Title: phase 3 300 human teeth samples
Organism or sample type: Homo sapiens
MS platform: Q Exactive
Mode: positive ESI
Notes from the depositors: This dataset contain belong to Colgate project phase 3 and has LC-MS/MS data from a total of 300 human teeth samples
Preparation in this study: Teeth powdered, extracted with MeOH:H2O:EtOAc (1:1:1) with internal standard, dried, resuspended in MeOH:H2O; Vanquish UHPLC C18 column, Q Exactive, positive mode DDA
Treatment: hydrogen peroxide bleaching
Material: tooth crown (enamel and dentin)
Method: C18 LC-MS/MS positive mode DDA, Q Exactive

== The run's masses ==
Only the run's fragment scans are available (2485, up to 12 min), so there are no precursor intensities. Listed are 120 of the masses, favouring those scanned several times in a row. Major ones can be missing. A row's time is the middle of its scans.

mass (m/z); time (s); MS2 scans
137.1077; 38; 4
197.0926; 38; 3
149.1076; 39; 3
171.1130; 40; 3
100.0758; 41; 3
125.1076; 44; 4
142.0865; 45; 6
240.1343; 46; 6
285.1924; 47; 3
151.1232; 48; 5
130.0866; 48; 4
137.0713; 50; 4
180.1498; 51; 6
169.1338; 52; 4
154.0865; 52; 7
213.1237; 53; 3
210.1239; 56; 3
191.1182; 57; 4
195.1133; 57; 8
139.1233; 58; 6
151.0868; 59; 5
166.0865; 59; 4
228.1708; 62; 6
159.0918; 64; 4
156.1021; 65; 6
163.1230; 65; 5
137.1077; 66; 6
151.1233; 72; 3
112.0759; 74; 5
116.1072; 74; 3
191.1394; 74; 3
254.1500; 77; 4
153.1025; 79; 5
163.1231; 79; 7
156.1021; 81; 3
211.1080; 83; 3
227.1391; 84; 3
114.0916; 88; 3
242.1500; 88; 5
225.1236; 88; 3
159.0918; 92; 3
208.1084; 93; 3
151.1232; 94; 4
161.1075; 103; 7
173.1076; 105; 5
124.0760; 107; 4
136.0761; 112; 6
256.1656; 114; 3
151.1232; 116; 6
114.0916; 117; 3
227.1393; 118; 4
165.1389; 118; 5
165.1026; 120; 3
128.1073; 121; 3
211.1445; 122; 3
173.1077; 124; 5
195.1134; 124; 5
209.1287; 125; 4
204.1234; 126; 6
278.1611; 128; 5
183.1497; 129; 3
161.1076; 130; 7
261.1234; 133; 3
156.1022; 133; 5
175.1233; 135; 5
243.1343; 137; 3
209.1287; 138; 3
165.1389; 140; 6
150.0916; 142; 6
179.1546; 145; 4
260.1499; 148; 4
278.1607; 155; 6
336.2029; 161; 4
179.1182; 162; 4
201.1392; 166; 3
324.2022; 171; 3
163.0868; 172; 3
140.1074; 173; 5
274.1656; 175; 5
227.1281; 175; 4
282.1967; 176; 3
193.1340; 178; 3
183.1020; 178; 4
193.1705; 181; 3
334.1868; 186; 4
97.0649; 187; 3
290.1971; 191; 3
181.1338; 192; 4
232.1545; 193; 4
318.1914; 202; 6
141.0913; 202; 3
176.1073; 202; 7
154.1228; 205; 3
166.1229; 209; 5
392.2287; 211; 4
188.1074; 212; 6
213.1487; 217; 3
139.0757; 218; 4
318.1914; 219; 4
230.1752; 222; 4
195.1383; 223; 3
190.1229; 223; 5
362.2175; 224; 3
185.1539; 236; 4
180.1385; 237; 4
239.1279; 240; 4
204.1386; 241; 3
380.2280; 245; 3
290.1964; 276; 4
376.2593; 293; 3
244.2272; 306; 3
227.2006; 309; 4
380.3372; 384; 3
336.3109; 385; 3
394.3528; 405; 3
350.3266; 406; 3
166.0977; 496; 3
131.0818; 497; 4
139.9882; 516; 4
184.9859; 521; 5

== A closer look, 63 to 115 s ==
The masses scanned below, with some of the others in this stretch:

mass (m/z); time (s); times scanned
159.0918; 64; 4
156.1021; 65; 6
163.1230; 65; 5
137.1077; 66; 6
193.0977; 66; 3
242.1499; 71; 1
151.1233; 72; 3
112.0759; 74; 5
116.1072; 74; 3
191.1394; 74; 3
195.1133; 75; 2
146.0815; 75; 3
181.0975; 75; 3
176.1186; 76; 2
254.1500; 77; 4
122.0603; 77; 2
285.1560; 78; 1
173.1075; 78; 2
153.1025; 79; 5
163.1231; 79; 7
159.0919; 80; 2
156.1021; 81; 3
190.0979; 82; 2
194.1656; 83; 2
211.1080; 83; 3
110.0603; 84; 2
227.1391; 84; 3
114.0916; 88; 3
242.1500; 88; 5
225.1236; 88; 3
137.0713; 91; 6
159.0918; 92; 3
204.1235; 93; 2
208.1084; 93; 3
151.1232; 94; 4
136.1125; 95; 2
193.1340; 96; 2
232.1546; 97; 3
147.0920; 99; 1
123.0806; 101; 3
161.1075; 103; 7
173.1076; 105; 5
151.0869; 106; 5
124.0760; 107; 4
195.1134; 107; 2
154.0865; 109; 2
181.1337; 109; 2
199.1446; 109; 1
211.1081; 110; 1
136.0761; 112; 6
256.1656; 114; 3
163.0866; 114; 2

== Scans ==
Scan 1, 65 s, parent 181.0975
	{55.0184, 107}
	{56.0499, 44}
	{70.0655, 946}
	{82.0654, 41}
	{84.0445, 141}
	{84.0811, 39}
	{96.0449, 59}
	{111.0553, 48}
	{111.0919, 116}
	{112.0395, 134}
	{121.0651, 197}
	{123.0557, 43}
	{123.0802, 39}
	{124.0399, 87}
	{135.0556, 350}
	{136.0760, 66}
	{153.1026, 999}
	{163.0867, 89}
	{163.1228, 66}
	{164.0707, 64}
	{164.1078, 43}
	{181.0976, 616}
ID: Composition C9H13N2O2+; not identified further.
Annotated peaks:
m/z 181.0976 C9H13N2O2+ (precursor)
m/z 164.0707 C9H10NO2+ (NH3 lost)
m/z 163.0867 C9H11N2O+ (H2O lost)
m/z 153.1026 C8H13N2O+ (CO lost)
m/z 136.0760 C8H10NO+ (CH3NO lost)
m/z 135.0556 C7H7N2O+ (C2H6O lost)
m/z 124.0399 C6H6NO2+ (C3H7N lost)
m/z 123.0557 C6H7N2O+ (C3H6O lost)
m/z 121.0651 C8H9O+ (CH4N2O lost)
m/z 112.0395 C5H6NO2+ (C4H7N lost)
m/z 111.0919 C6H11N2+ (C3H2O2 lost)
m/z 111.0553 C5H7N2O+ (C4H6O lost)
m/z 96.0449 C5H6NO+ (C4H7NO lost)
m/z 84.0445 C4H6NO+ (C5H7NO lost)
m/z 82.0654 C5H8N+ (C4H5NO2 lost)
m/z 70.0655 C4H8N+
m/z 56.0499 C3H6N+
m/z 55.0184 C3H3O+

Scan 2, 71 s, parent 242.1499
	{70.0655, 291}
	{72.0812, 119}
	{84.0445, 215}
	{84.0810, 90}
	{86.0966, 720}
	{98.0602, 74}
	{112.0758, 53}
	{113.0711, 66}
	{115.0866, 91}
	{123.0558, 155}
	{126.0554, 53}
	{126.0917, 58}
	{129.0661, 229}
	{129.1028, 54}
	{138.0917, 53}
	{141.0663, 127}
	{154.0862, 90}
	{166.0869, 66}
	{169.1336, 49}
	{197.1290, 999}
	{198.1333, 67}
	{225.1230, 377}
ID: C11H20N3O3+; most likely C11H19N3O3 as [M+H]+. No structure assigned. Likely class: Carboxylic acids and derivatives.
Possible structures for C11H19N3O3 [M+H]+ (probability):
CC(C)CC1NC(=O)C(CCC(N)=O)NC1=O: 50%
CC(C)CC(NC(=O)C1CCC(=O)N1)C(N)=O: 14%
other: 36%
Annotated peaks:
m/z 225.1230 C11H17N2O3+ (NH3 lost)
m/z 197.1290 C10H17N2O2+ (CH3NO lost)
m/z 169.1336 C9H17N2O+ (C2H3NO2 lost)
m/z 166.0869 C9H12NO2+ (C2H8N2O lost)
m/z 154.0862 C8H12NO2+ (C3H8N2O lost)
m/z 141.0663 C6H9N2O2+
m/z 138.0917 C8H12NO+
m/z 129.1028 C6H13N2O+
m/z 129.0661 C5H9N2O2+
m/z 126.0917 C7H12NO+
m/z 126.0554 C6H8NO2+
m/z 123.0558 C6H7N2O+
m/z 115.0866 C5H11N2O+
m/z 113.0711 C5H9N2O+
m/z 112.0758 C6H10NO+
m/z 98.0602 C5H8NO+
m/z 86.0966 C5H12N+
m/z 84.0810 C5H10N+
m/z 84.0445 C4H6NO+
m/z 72.0812 C4H10N+
m/z 70.0655 C4H8N+

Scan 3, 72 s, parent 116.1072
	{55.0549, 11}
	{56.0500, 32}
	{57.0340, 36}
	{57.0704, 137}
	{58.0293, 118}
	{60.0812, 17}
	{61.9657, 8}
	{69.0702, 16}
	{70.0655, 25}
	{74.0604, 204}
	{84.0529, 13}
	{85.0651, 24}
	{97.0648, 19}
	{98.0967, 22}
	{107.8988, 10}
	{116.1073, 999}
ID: Composition C6H14NO+; not identified further.
Annotated peaks:
m/z 116.1073 C6H14NO+ (precursor)
m/z 98.0967 C6H12N+ (H2O lost)
m/z 85.0651 C5H9O+ (CH5N lost)
m/z 74.0604 C3H8NO+ (C3H6 lost)
m/z 70.0655 C4H8N+ (C2H6O lost)
m/z 69.0702 C5H9+ (CH5NO lost)
m/z 60.0812 C3H10N+ (C3H4O lost)
m/z 58.0293 C2H4NO+ (C4H10 lost)
m/z 57.0704 C4H9+ (C2H5NO lost)
m/z 57.0340 C3H5O+ (C3H9N lost)
m/z 56.0500 C3H6N+ (C3H8O lost)
m/z 55.0549 C4H7+ (C2H7NO lost)

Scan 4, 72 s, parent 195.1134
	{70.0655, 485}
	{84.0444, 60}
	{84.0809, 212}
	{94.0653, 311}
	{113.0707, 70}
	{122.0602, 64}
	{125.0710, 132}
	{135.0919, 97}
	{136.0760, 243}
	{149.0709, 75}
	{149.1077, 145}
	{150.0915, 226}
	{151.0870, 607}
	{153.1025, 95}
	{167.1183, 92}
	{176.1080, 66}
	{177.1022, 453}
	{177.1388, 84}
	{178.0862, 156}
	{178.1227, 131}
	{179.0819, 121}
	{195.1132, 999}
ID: Composition C10H15N2O2+; not identified further.
Annotated peaks:
m/z 195.1132 C10H15N2O2+ (precursor)
m/z 179.0819 C9H11N2O2+ (CH4 lost)
m/z 178.0862 C10H12NO2+ (NH3 lost)
m/z 177.1022 C10H13N2O+ (H2O lost)
m/z 167.1183 C9H15N2O+ (CO lost)
m/z 153.1025 C8H13N2O+ (C2H2O lost)
m/z 151.0870 C8H11N2O+ (C2H4O lost)
m/z 150.0915 C9H12NO+ (CH3NO lost)
m/z 149.1077 C9H13N2+ (CH2O2 lost)
m/z 149.0709 C8H9N2O+ (C2H6O lost)
m/z 136.0760 C8H10NO+ (C2H5NO lost)
m/z 135.0919 C8H11N2+ (C2H4O2 lost)
m/z 125.0710 C6H9N2O+ (C4H6O lost)
m/z 122.0602 C7H8NO+ (C3H7NO lost)
m/z 113.0707 C5H9N2O+ (C5H6O lost)
m/z 94.0653 C6H8N+
m/z 84.0809 C5H10N+
m/z 84.0444 C4H6NO+
m/z 70.0655 C4H8N+

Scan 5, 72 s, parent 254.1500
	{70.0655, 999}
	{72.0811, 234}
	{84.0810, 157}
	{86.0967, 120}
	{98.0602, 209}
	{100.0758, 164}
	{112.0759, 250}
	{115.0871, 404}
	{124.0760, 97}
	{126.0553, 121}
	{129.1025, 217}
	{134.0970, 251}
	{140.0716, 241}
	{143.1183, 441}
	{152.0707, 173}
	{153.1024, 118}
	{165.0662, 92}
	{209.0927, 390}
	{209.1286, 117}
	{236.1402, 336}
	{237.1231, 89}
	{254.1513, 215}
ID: Composition C12H20N3O3+; not identified further.
Annotated peaks:
m/z 254.1513 C12H20N3O3+ (precursor)
m/z 237.1231 C12H17N2O3+ (NH3 lost)
m/z 236.1402 C12H18N3O2+ (H2O lost)
m/z 209.1286 C11H17N2O2+ (CH3NO lost)
m/z 209.0927 C10H13N2O3+ (C2H7N lost)
m/z 165.0662 C8H9N2O2+ (C4H11NO lost)
m/z 153.1024 C8H13N2O+
m/z 152.0707 C8H10NO2+
m/z 143.1183 C7H15N2O+
m/z 140.0716 C7H10NO2+
m/z 134.0970 C9H12N+
m/z 129.1025 C6H13N2O+
m/z 126.0553 C6H8NO2+
m/z 124.0760 C7H10NO+
m/z 115.0871 C5H11N2O+
m/z 112.0759 C6H10NO+
m/z 100.0758 C5H10NO+
m/z 98.0602 C5H8NO+
m/z 86.0967 C5H12N+
m/z 84.0810 C5H10N+
m/z 72.0811 C4H10N+
m/z 70.0655 C4H8N+

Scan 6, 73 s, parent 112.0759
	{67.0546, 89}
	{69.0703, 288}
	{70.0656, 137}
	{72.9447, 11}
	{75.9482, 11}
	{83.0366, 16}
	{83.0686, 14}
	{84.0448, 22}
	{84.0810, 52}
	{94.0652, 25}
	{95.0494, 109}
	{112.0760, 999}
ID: Composition C6H10NO+; not identified further.
Annotated peaks:
m/z 112.0760 C6H10NO+ (precursor)
m/z 95.0494 C6H7O+ (NH3 lost)
m/z 94.0652 C6H8N+ (H2O lost)
m/z 84.0810 C5H10N+ (CO lost)
m/z 84.0448 C4H6NO+ (C2H4 lost)
m/z 70.0656 C4H8N+ (C2H2O lost)
m/z 69.0703 C5H9+ (HNCO lost)
m/z 67.0546 C5H7+ (CH3NO lost)

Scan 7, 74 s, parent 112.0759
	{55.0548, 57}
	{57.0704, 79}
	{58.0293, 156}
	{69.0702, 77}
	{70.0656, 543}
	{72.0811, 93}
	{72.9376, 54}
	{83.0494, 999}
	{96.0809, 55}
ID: Composition C6H10NO+; not identified further.
Possible structures (probability):
3-methyl-N-methylidenebut-2-enamide, C=NC(=O)C=C(C)C as [M+H]+: 11%
N-(hydroxymethyl)-3-methylbut-2-enamide, CC(C)=CC(=O)NCO as [M+H-H2O]+: 4%
other: 85%
Annotated peaks:
m/z 83.0494 C5H7O+ (CH3N lost)
m/z 70.0656 C4H8N+ (C2H2O lost)
m/z 69.0702 C5H9+ (HNCO lost)
m/z 58.0293 C2H4NO+ (C4H6 lost)
m/z 57.0704 C4H9+ (C2HNO lost)
m/z 55.0548 C4H7+ (C2H3NO lost)

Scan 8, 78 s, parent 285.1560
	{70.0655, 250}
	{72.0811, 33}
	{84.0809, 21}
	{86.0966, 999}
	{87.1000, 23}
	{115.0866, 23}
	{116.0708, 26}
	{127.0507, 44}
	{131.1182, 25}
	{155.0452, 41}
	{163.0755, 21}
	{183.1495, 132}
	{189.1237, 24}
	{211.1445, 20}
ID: C12H21N4O4+; most likely C12H20N4O4 as [M+H]+. No structure assigned.
Annotated peaks:
m/z 183.1495 C10H19N2O+
m/z 155.0452 C6H7N2O3+
m/z 127.0507 C5H7N2O2+
m/z 86.0966 C5H12N+
m/z 70.0655 C4H8N+

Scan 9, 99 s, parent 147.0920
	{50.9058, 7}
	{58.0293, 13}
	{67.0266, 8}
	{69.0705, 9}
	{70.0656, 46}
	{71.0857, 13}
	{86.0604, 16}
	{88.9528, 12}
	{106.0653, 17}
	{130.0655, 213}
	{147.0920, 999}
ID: Composition C9H11N2+; not identified further.
Annotated peaks:
m/z 147.0920 C9H11N2+ (precursor)
m/z 130.0655 C9H8N+ (NH3 lost)
m/z 106.0653 C7H8N+ (C2H3N lost)
m/z 70.0656 C4H8N+ (C5H3N lost)
m/z 69.0705 C5H9+ (C4H2N2 lost)

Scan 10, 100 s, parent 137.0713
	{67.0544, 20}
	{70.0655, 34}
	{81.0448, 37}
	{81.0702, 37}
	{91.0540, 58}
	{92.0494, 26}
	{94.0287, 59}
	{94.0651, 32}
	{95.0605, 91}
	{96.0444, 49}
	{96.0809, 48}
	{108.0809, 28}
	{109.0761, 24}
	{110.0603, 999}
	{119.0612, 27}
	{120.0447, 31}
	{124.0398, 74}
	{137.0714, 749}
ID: Composition C7H9N2O+; not identified further.
Annotated peaks:
m/z 137.0714 C7H9N2O+ (precursor)
m/z 110.0603 C6H8NO+ (HCN lost)
m/z 96.0444 C5H6NO+ (C2H3N lost)
m/z 95.0605 C5H7N2+ (C2H2O lost)
m/z 94.0287 C5H4NO+ (C2H5N lost)

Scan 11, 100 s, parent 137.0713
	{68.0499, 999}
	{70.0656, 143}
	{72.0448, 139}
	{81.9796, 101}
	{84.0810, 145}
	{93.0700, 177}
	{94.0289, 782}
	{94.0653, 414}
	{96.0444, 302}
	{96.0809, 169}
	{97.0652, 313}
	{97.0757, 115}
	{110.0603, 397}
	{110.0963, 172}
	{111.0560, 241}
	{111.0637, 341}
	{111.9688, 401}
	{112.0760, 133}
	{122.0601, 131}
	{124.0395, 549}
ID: Composition C7H9N2O+; not identified further.
Annotated peaks:
m/z 111.0560 C5H7N2O+ (C2H2 lost)
m/z 110.0603 C6H8NO+ (HCN lost)
m/z 97.0652 C6H9O+ (CN2 lost)
m/z 96.0444 C5H6NO+ (C2H3N lost)
m/z 94.0653 C6H8N+ (HNCO lost)
m/z 94.0289 C5H4NO+ (C2H5N lost)
m/z 72.0448 C3H6NO+ (C4H3N lost)
m/z 70.0656 C4H8N+ (C3HNO lost)
m/z 68.0499 C4H6N+ (C3H3NO lost)

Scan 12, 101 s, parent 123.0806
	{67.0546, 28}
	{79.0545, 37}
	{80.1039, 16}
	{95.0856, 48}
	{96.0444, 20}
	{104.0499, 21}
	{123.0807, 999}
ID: C8H11O+; most likely C8H10O as [M+H]+. No structure assigned.
Annotated peaks:
m/z 123.0807 C8H11O+ (precursor)
m/z 95.0856 C7H11+ (CO lost)
m/z 79.0545 C6H7+ (C2H4O lost)
m/z 67.0546 C5H7+ (C3H4O lost)

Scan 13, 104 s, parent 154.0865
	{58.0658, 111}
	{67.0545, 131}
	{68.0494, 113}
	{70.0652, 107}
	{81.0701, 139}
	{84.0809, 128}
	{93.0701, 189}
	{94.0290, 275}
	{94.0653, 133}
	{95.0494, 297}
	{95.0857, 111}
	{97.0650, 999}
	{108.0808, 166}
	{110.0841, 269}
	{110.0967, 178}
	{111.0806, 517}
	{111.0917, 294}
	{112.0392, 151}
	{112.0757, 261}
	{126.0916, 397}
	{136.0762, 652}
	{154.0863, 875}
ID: Composition C8H12NO2+; not identified further.
Annotated peaks:
m/z 154.0863 C8H12NO2+ (precursor)
m/z 136.0762 C8H10NO+ (H2O lost)
m/z 126.0916 C7H12NO+ (CO lost)
m/z 112.0757 C6H10NO+ (C2H2O lost)
m/z 112.0392 C5H6NO2+ (C3H6 lost)
m/z 111.0806 C7H11O+ (HNCO lost)
m/z 110.0967 C7H12N+ (CO2 lost)
m/z 108.0808 C7H10N+ (CH2O2 lost)
m/z 97.0650 C6H9O+ (C2H3NO lost)
m/z 95.0857 C7H11+ (CHNO2 lost)
m/z 95.0494 C6H7O+ (C2H5NO lost)
m/z 94.0653 C6H8N+ (C2H4O2 lost)
m/z 94.0290 C5H4NO+ (C3H8O lost)
m/z 93.0701 C7H9+ (CH3NO2 lost)
m/z 84.0809 C5H10N+ (C3H2O2 lost)
m/z 81.0701 C6H9+ (C2H3NO2 lost)
m/z 70.0652 C4H8N+ (C4H4O2 lost)
m/z 68.0494 C4H6N+ (C4H6O2 lost)
m/z 67.0545 C5H7+ (C3H5NO2 lost)
m/z 58.0658 C3H8N+ (C5H4O2 lost)

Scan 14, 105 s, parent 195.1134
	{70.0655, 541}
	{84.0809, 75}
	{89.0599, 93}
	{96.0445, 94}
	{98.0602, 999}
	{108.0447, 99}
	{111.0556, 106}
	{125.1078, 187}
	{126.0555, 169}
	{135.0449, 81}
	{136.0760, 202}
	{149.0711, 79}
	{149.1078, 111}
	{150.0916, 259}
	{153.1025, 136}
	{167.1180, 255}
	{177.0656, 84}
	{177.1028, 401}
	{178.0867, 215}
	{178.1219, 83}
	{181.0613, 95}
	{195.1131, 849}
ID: Composition C10H15N2O2+; not identified further.
Annotated peaks:
m/z 195.1131 C10H15N2O2+ (precursor)
m/z 178.0867 C10H12NO2+ (NH3 lost)
m/z 177.1028 C10H13N2O+ (H2O lost)
m/z 167.1180 C9H15N2O+ (CO lost)
m/z 153.1025 C8H13N2O+ (C2H2O lost)
m/z 150.0916 C9H12NO+ (CH3NO lost)
m/z 149.1078 C9H13N2+ (CH2O2 lost)
m/z 149.0711 C8H9N2O+ (C2H6O lost)
m/z 136.0760 C8H10NO+ (C2H5NO lost)
m/z 135.0449 C8H7O2+ (C2H8N2 lost)
m/z 126.0555 C6H8NO2+ (C4H7N lost)
m/z 125.1078 C7H13N2+ (C3H2O2 lost)
m/z 111.0556 C5H7N2O+ (C5H8O lost)
m/z 108.0447 C6H6NO+ (C4H9NO lost)
m/z 98.0602 C5H8NO+ (C5H7NO lost)
m/z 96.0445 C5H6NO+ (C5H9NO lost)
m/z 84.0809 C5H10N+
m/z 70.0655 C4H8N+

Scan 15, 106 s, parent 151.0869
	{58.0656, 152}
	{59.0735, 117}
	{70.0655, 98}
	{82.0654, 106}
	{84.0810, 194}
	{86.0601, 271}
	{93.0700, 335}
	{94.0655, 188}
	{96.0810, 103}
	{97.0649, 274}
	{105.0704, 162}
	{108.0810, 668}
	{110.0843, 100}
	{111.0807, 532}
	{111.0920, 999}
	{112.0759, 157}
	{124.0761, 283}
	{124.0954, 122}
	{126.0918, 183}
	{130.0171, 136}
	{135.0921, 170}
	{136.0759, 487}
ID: Composition C8H11N2O+; not identified further.
Possible structures for C8H12N2O2 [M+H-H2O]+ (probability):
Hexamethylene diisocyanate, O=C=NCCCCCCN=C=O: 13%
other: 87%
Annotated peaks:
m/z 124.0761 C7H10NO+ (HCN lost)
m/z 112.0759 C6H10NO+ (C2HN lost)
m/z 111.0807 C7H11O+ (CN2 lost)
m/z 108.0810 C7H10N+ (HNCO lost)
m/z 97.0649 C6H9O+ (C2H2N2 lost)
m/z 96.0810 C6H10N+ (C2HNO lost)
m/z 94.0655 C6H8N+ (C2H3NO lost)
m/z 93.0700 C7H9+ (CH2N2O lost)
m/z 86.0601 C4H8NO+ (C4H3N lost)
m/z 84.0810 C5H10N+ (C3HNO lost)
m/z 82.0654 C5H8N+ (C3H3NO lost)
m/z 70.0655 C4H8N+ (C4H3NO lost)
m/z 58.0656 C3H8N+ (C5H3NO lost)

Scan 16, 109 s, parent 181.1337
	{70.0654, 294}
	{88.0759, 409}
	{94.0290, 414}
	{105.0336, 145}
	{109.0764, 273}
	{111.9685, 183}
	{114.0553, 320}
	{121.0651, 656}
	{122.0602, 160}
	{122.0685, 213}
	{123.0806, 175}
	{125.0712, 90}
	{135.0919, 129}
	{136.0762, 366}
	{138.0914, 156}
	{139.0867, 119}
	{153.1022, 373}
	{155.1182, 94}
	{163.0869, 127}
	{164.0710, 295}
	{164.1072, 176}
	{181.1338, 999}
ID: Composition C10H17N2O+; not identified further.
Annotated peaks:
m/z 181.1338 C10H17N2O+ (precursor)
m/z 164.1072 C10H14NO+ (NH3 lost)
m/z 155.1182 C8H15N2O+ (C2H2 lost)
m/z 153.1022 C8H13N2O+ (C2H4 lost)
m/z 139.0867 C7H11N2O+ (C3H6 lost)
m/z 138.0914 C8H12NO+ (C2H5N lost)
m/z 136.0762 C8H10NO+ (C2H7N lost)
m/z 135.0919 C8H11N2+ (C2H6O lost)
m/z 125.0712 C6H9N2O+ (C4H8 lost)
m/z 123.0806 C8H11O+ (C2H6N2 lost)
m/z 122.0602 C7H8NO+ (C3H9N lost)
m/z 121.0651 C8H9O+ (C2H8N2 lost)
m/z 109.0764 C6H9N2+ (C4H8O lost)
m/z 94.0290 C5H4NO+ (C5H13N lost)
m/z 88.0759 C4H10NO+ (C6H7N lost)
m/z 70.0654 C4H8N+

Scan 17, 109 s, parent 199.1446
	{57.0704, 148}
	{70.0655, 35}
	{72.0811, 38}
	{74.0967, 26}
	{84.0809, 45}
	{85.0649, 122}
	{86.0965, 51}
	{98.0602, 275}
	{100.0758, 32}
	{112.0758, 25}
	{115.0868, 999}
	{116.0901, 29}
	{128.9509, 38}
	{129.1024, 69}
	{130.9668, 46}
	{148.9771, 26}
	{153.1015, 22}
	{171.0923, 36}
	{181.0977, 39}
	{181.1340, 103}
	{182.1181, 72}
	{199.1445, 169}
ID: Composition C10H19N2O2+; not identified further.
Annotated peaks:
m/z 199.1445 C10H19N2O2+ (precursor)
m/z 182.1181 C10H16NO2+ (NH3 lost)
m/z 181.1340 C10H17N2O+ (H2O lost)
m/z 129.1024 C6H13N2O+ (C4H6O lost)
m/z 115.0868 C5H11N2O+ (C5H8O lost)
m/z 98.0602 C5H8NO+
m/z 86.0965 C5H12N+
m/z 85.0649 C5H9O+
m/z 84.0809 C5H10N+
m/z 57.0704 C4H9+

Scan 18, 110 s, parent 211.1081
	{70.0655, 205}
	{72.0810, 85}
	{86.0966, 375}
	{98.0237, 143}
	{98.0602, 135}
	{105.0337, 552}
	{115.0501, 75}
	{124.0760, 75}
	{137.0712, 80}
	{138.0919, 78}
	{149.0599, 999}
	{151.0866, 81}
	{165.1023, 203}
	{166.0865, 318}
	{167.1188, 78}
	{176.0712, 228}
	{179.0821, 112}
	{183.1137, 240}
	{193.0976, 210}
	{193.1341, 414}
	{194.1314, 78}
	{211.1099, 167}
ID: Composition C10H15N2O3+; not identified further.
Annotated peaks:
m/z 211.1099 C10H15N2O3+ (precursor)
m/z 193.0976 C10H13N2O2+ (H2O lost)
m/z 183.1137 C9H15N2O2+ (CO lost)
m/z 179.0821 C9H11N2O2+ (CH4O lost)
m/z 176.0712 C10H10NO2+ (H2O + NH3 lost)
m/z 167.1188 C9H15N2O+ (CO2 lost)
m/z 166.0865 C9H12NO2+ (CH3NO lost)
m/z 165.1023 C9H13N2O+ (CH2O2 lost)
m/z 151.0866 C8H11N2O+ (C2H4O2 lost)
m/z 149.0599 C9H9O2+ (CH6N2O lost)
m/z 138.0919 C8H12NO+ (C2H3NO2 lost)
m/z 137.0712 C7H9N2O+ (C3H6O2 lost)
m/z 124.0760 C7H10NO+ (C3H5NO2 lost)
m/z 115.0501 C4H7N2O2+ (C6H8O lost)
m/z 105.0337 C7H5O+
m/z 98.0602 C5H8NO+
m/z 98.0237 C4H4NO2+
m/z 86.0966 C5H12N+
m/z 72.0810 C4H10N+
m/z 70.0655 C4H8N+

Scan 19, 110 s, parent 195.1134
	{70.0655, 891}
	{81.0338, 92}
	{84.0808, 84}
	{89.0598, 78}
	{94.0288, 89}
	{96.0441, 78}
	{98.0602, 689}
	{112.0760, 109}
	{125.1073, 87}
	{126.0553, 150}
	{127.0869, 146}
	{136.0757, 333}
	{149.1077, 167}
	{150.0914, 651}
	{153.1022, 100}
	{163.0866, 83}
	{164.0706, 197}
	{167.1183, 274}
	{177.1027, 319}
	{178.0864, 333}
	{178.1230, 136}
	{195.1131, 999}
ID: Composition C10H15N2O2+; not identified further.
Annotated peaks:
m/z 195.1131 C10H15N2O2+ (precursor)
m/z 178.0864 C10H12NO2+ (NH3 lost)
m/z 177.1027 C10H13N2O+ (H2O lost)
m/z 167.1183 C9H15N2O+ (CO lost)
m/z 164.0706 C9H10NO2+ (CH5N lost)
m/z 163.0866 C9H11N2O+ (CH4O lost)
m/z 153.1022 C8H13N2O+ (C2H2O lost)
m/z 150.0914 C9H12NO+ (CH3NO lost)
m/z 149.1077 C9H13N2+ (CH2O2 lost)
m/z 136.0757 C8H10NO+ (C2H5NO lost)
m/z 127.0869 C6H11N2O+ (C4H4O lost)
m/z 126.0553 C6H8NO2+ (C4H7N lost)
m/z 125.1073 C7H13N2+ (C3H2O2 lost)
m/z 112.0760 C6H10NO+ (C4H5NO lost)
m/z 98.0602 C5H8NO+ (C5H7NO lost)
m/z 96.0441 C5H6NO+ (C5H9NO lost)
m/z 94.0288 C5H4NO+
m/z 84.0808 C5H10N+
m/z 81.0338 C5H5O+
m/z 70.0655 C4H8N+

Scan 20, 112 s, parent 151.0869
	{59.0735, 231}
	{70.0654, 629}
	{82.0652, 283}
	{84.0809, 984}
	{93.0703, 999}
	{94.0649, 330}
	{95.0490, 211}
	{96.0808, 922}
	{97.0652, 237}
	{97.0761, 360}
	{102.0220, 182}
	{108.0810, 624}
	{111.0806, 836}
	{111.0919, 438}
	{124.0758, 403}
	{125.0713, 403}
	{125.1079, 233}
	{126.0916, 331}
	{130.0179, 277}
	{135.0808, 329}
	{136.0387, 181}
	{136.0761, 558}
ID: Composition C8H11N2O+; not identified further.
Annotated peaks:
m/z 125.0713 C6H9N2O+ (C2H2 lost)
m/z 124.0758 C7H10NO+ (HCN lost)
m/z 111.0806 C7H11O+ (CN2 lost)
m/z 108.0810 C7H10N+ (HNCO lost)
m/z 97.0761 C5H9N2+ (C3H2O lost)
m/z 97.0652 C6H9O+ (C2H2N2 lost)
m/z 96.0808 C6H10N+ (C2HNO lost)
m/z 95.0490 C6H7O+ (C2H4N2 lost)
m/z 94.0649 C6H8N+ (C2H3NO lost)
m/z 93.0703 C7H9+ (CH2N2O lost)
m/z 84.0809 C5H10N+ (C3HNO lost)
m/z 82.0652 C5H8N+ (C3H3NO lost)
m/z 70.0654 C4H8N+ (C4H3NO lost)

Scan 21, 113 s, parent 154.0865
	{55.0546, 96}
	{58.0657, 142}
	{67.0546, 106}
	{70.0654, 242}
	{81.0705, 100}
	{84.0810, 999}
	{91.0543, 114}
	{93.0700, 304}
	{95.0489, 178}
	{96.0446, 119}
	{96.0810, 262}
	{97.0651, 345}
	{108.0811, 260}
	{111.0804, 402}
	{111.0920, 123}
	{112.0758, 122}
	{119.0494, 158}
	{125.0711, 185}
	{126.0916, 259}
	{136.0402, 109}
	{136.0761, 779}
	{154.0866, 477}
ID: Composition C8H12NO2+; not identified further.
Annotated peaks:
m/z 154.0866 C8H12NO2+ (precursor)
m/z 136.0761 C8H10NO+ (H2O lost)
m/z 126.0916 C7H12NO+ (CO lost)
m/z 119.0494 C8H7O+ (H2O + NH3 lost)
m/z 112.0758 C6H10NO+ (C2H2O lost)
m/z 111.0804 C7H11O+ (HNCO lost)
m/z 108.0811 C7H10N+ (CH2O2 lost)
m/z 97.0651 C6H9O+ (C2H3NO lost)
m/z 96.0810 C6H10N+ (C2H2O2 lost)
m/z 96.0446 C5H6NO+ (C3H6O lost)
m/z 95.0489 C6H7O+ (C2H5NO lost)
m/z 93.0700 C7H9+ (CH3NO2 lost)
m/z 91.0543 C7H7+ (CH5NO2 lost)
m/z 84.0810 C5H10N+ (C3H2O2 lost)
m/z 81.0705 C6H9+ (C2H3NO2 lost)
m/z 70.0654 C4H8N+ (C4H4O2 lost)
m/z 67.0546 C5H7+ (C3H5NO2 lost)
m/z 58.0657 C3H8N+ (C5H4O2 lost)
m/z 55.0546 C4H7+ (C4H5NO2 lost)

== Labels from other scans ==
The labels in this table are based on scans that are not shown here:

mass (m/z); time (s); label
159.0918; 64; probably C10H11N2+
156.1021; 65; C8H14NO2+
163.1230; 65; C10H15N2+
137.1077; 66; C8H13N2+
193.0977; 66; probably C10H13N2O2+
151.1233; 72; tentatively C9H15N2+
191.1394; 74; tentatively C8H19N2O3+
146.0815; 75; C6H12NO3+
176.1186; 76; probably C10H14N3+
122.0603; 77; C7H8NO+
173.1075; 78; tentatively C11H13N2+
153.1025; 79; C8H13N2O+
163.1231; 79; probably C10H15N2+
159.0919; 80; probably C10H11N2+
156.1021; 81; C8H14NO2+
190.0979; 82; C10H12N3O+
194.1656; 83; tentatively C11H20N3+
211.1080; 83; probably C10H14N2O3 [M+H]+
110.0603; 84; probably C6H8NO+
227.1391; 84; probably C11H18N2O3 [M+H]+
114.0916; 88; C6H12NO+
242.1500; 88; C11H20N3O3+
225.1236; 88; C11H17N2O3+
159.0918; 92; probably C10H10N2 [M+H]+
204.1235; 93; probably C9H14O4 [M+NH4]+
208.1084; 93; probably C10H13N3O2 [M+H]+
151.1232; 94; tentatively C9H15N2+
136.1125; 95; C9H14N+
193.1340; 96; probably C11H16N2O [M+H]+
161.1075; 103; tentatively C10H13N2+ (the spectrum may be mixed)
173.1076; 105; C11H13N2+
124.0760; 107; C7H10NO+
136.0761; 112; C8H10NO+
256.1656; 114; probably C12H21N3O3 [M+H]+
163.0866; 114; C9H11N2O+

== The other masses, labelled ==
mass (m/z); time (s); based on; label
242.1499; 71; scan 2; probably C11H19N3O3 [M+H]+
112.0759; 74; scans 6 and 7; C6H10NO+
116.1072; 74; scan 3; C6H14NO+
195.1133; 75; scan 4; C10H15N2O2+
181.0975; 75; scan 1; C9H13N2O2+
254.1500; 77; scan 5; C12H20N3O3+
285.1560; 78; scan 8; probably C12H20N4O4 [M+H]+
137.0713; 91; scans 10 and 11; C7H9N2O+
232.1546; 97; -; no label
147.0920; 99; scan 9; C9H11N2+
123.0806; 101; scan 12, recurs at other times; probably C8H10O [M+H]+ (perhaps background, or a peak's tail)
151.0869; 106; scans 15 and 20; C8H11N2O+
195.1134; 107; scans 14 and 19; C10H15N2O2+
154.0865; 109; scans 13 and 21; C8H12NO2+
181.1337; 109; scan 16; C10H17N2O+
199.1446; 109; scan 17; C10H19N2O2+
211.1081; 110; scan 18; C10H15N2O3+